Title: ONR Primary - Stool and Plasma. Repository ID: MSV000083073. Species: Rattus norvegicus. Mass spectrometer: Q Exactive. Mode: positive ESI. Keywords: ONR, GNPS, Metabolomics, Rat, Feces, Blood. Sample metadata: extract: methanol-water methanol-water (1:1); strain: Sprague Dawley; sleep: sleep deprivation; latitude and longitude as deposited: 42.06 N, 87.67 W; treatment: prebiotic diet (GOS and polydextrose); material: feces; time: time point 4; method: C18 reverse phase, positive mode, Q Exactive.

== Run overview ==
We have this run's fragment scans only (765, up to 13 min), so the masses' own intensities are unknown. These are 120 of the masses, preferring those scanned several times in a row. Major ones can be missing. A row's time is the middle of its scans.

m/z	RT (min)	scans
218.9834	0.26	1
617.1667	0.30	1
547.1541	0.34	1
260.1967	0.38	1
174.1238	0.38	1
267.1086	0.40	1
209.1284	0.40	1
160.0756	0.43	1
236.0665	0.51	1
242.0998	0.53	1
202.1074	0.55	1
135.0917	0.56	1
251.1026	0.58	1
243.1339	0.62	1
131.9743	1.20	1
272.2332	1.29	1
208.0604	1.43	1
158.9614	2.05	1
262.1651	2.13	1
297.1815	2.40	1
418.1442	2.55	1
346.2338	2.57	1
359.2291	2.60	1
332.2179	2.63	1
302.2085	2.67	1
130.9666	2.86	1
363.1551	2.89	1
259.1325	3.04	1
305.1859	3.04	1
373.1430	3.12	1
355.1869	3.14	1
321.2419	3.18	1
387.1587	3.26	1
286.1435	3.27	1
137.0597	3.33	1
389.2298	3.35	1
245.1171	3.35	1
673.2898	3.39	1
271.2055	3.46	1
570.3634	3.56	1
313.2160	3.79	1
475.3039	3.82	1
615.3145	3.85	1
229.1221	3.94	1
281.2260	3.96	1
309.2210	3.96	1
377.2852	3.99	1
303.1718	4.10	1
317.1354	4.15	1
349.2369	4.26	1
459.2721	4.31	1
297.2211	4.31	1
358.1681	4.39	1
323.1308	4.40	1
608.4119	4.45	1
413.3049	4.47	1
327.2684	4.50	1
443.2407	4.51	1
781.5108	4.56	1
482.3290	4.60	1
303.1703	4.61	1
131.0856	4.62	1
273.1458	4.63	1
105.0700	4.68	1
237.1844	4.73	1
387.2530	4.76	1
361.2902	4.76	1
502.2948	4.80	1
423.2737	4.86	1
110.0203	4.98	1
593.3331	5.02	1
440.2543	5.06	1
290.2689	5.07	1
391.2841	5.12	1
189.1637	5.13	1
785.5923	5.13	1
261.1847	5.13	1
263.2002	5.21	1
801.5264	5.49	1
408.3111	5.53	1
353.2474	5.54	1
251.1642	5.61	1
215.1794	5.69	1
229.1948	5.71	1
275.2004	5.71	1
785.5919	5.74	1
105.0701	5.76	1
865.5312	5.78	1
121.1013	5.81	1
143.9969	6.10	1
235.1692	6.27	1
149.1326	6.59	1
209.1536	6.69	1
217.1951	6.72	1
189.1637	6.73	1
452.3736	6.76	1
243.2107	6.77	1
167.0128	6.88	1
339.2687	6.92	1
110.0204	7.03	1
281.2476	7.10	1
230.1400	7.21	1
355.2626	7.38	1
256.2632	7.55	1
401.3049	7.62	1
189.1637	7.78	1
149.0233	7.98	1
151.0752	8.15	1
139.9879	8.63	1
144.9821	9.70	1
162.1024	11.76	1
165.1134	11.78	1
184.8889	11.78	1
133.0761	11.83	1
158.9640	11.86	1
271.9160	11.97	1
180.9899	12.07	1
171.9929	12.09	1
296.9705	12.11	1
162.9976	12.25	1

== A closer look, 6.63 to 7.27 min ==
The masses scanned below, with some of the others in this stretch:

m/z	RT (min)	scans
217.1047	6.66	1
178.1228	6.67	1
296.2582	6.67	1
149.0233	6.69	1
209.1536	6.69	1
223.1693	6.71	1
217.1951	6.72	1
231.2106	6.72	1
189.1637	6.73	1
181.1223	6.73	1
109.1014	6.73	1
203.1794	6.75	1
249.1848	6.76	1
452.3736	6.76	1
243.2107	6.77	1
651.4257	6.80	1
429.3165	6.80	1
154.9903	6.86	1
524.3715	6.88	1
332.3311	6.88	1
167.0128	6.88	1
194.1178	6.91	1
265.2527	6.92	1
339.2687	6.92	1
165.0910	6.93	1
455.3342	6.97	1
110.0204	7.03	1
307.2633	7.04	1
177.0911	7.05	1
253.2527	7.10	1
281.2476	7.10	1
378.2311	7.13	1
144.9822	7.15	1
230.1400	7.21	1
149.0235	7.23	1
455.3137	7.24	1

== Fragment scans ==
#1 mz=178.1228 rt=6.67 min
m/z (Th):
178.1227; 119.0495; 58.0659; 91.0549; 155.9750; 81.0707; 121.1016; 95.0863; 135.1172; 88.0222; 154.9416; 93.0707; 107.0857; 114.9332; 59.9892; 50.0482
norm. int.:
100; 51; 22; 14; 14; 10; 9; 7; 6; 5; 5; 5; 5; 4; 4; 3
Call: Likely formula C11H16NO ([M]+, ion C11H16NO+). (p = 0.85).
Annotated peaks: 178.1227 = precursor; 135.1172 = C10H15+; 121.1016 = C9H13+; 119.0495 = C8H7O+; 107.0857 = C8H11+; 95.0863 = C7H11+; 93.0707 = C7H9+; 91.0549 = C7H7+; 81.0707 = C6H9+; 58.0659 = C3H8N+
Chance of each structure for C11H16NO [M]+: (2-formylphenyl)methyl-trimethylazanium, C[N+](C)(C)Cc1ccccc1C=O, p=0.35; trimethyl(phenacyl)azanium, C[N+](C)(C)CC(=O)c1ccccc1, p=0.14; (3-formylphenyl)methyl-trimethylazanium, C[N+](C)(C)Cc1cccc(C=O)c1, p=0.12; (4-formylphenyl)methyl-trimethylazanium, C[N+](C)(C)Cc1ccc(C=O)cc1, p=0.10; none of these, p=0.29

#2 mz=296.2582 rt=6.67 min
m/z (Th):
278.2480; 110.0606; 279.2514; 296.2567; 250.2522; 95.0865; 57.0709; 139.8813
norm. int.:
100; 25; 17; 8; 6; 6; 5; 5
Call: Likely formula C18H33NO2 ([M+H]+, ion C18H34NO2+). (p = 0.83).
Annotated peaks: 296.2567 = precursor; 278.2480 = C18H32NO+; 110.0606 = C6H8NO+; 95.0865 = C7H11+; 57.0709 = C4H9+

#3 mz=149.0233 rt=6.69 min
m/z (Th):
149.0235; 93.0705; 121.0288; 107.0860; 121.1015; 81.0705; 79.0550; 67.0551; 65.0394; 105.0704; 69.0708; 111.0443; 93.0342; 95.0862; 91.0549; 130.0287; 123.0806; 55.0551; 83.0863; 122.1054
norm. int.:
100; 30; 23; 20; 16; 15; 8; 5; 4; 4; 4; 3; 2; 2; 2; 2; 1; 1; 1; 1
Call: Composition C8H5O3+; not identified further.

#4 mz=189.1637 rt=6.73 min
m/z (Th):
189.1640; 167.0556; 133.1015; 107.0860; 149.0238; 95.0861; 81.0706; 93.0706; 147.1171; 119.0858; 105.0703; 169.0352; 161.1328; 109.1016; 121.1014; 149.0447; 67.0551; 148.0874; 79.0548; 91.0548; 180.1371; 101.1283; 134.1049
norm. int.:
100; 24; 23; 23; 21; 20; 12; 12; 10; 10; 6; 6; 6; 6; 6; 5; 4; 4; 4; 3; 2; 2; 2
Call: Composition C14H21+; not identified further. (p = 0.95).
Annotated peaks: 189.1640 = precursor; 161.1328 = C12H17+; 147.1171 = C11H15+; 133.1015 = C10H13+; 121.1014 = C9H13+; 119.0858 = C9H11+; 109.1016 = C8H13+; 107.0860 = C8H11+; 105.0703 = C8H9+; 95.0861 = C7H11+; 93.0706 = C7H9+; 91.0548 = C7H7+; 81.0706 = C6H9+; 79.0548 = C6H7+; 67.0551 = C5H7+

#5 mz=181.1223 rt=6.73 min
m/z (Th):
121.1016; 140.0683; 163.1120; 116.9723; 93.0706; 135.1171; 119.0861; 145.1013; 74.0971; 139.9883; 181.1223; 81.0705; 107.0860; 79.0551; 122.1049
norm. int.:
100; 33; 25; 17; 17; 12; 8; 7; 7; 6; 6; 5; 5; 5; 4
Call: Likely formula C11H16O2 ([M+H]+, ion C11H17O2+). (p = 0.89).
Annotated peaks: 181.1223 = precursor; 163.1120 = C11H15O+; 145.1013 = C11H13+; 135.1171 = C10H15+; 121.1016 = C9H13+; 119.0861 = C9H11+; 107.0860 = C8H11+; 93.0706 = C7H9+; 81.0705 = C6H9+; 79.0551 = C6H7+

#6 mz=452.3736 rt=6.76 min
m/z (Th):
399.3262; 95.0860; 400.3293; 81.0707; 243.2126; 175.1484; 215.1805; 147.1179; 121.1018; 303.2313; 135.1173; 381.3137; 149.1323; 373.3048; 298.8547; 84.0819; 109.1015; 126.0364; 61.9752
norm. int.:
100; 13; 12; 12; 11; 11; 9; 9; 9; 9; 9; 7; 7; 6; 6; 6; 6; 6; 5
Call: Likely formula C27H46O4 ([M+NH4]+, ion C27H50NO4+). (p = 0.88). Likely class: Steroids and steroid derivatives.
Annotated peaks: 399.3262 = C27H43O2+; 215.1805 = C16H23+; 175.1484 = C13H19+; 149.1323 = C11H17+; 147.1179 = C11H15+; 135.1173 = C10H15+; 121.1018 = C9H13+; 109.1015 = C8H13+; 95.0860 = C7H11+; 81.0707 = C6H9+
Chance of each structure for C27H46O4 [M+NH4]+: 3beta,7beta-Dihydroxy-5beta-cholestan-26-oic acid, CC(CCCC(C)C1CCC2C3C(O)CC4CC(O)CCC4(C)C3CCC12C)C(=O)O, p=0.29; 3beta,12alpha-Dihydroxy-5beta-cholestan-26-oic acid, CC(CCCC(C)C1CCC2C3CCC4CC(O)CCC4(C)C3CC(O)C12C)C(=O)O, p=0.10; none of these, p=0.61

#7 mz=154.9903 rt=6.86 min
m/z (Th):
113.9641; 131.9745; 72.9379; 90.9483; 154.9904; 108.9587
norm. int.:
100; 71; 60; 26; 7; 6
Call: Reads as inorganic or metal-containing ion. (p = 0.80)

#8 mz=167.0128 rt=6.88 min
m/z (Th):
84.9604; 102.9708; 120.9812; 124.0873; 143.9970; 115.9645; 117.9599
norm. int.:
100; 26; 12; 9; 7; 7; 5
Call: Reads as inorganic or metal-containing ion. (p = 0.80)

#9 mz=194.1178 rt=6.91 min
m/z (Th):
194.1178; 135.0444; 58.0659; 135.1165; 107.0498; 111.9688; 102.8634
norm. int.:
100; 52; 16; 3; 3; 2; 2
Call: [M]+ of C11H16NO2; best candidate, uncertain: (4-carboxyphenyl)methyl-trimethylazanium, C[N+](C)(C)Cc1ccc(C(=O)O)cc1. (p = 0.57).
Annotated peaks: 194.1178 = precursor; 135.1165 = C10H15+; 135.0444 = C8H7O2+; 107.0498 = C7H7O+; 58.0659 = C3H8N+
Chance of each structure for C11H16NO2 [M]+: (4-carboxyphenyl)methyl-trimethylazanium, C[N+](C)(C)Cc1ccc(C(=O)O)cc1, p=0.57; (3-carboxyphenyl)methyl-trimethylazanium, C[N+](C)(C)Cc1cccc(C(=O)O)c1, p=0.06; none of these, p=0.37

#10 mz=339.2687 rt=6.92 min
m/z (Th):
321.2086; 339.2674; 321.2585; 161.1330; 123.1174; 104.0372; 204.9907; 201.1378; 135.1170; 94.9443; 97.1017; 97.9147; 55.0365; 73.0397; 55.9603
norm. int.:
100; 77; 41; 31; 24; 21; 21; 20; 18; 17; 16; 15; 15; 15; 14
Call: Tentative composition C24H35O+. A better scan would help confirm this.

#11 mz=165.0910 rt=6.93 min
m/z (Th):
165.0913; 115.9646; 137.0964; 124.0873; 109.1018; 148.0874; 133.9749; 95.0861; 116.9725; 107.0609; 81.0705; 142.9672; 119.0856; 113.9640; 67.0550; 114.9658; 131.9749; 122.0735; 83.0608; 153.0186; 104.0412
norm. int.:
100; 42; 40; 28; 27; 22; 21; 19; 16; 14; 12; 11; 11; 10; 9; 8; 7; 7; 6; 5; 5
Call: Tentative composition C10H13O2+.

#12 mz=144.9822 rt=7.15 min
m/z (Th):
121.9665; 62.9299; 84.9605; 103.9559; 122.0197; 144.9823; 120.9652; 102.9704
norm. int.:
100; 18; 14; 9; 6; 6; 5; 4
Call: Reads as iron adduct ion (FeC3H7NO2+). (p = 0.97)

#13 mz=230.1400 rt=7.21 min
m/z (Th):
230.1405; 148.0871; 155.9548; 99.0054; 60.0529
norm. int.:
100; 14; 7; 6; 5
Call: Composition C12H16N5+; not identified further. A better scan would help confirm this.

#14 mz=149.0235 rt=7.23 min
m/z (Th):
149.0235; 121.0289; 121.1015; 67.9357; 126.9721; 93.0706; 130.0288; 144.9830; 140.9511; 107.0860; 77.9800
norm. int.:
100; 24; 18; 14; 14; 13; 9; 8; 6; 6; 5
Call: Tentative composition C8H5O3+.

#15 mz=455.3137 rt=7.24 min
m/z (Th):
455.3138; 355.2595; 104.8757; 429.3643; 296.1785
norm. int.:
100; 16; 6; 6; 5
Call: Tentative composition C27H44NaO4+. A better scan would help confirm this.

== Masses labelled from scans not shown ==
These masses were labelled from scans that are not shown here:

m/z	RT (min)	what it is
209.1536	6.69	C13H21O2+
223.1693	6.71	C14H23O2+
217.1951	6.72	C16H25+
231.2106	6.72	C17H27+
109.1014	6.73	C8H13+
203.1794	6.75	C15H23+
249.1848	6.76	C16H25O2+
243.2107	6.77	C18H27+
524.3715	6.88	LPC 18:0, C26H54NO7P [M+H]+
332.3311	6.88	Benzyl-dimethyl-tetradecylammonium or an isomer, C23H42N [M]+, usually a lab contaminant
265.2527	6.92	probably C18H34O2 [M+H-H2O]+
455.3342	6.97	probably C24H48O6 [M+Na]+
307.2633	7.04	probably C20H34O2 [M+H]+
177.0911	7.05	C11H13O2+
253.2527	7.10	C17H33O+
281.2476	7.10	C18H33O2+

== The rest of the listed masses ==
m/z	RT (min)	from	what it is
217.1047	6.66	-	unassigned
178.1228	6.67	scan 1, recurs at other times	probably C11H16NO [M]+ (perhaps background, or a peak's tail)
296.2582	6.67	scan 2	probably C18H33NO2 [M+H]+
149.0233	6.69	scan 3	probably C8H5O3+
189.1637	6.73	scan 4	C14H21+
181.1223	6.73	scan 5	probably C11H16O2 [M+H]+
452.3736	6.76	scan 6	probably C27H46O4 [M+NH4]+
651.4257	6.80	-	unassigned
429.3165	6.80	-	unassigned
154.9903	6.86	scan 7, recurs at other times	probably an inorganic or metal-containing ion (perhaps background, or a peak's tail)
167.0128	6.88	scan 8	probably an inorganic or metal-containing ion
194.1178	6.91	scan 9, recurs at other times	tentatively (4-carboxyphenyl)methyl-trimethylazanium, C11H16NO2 [M]+, usually a lab contaminant (perhaps background, or a peak's tail)
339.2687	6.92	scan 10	tentatively C24H35O+
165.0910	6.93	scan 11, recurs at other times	tentatively C10H13O2+ (perhaps background, or a peak's tail)
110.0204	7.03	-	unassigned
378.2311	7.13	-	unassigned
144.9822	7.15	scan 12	probably an iron adduct ion
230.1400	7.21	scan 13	probably C12H16N5+
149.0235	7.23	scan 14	tentatively C8H5O3+
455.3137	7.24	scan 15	tentatively C27H44NaO4+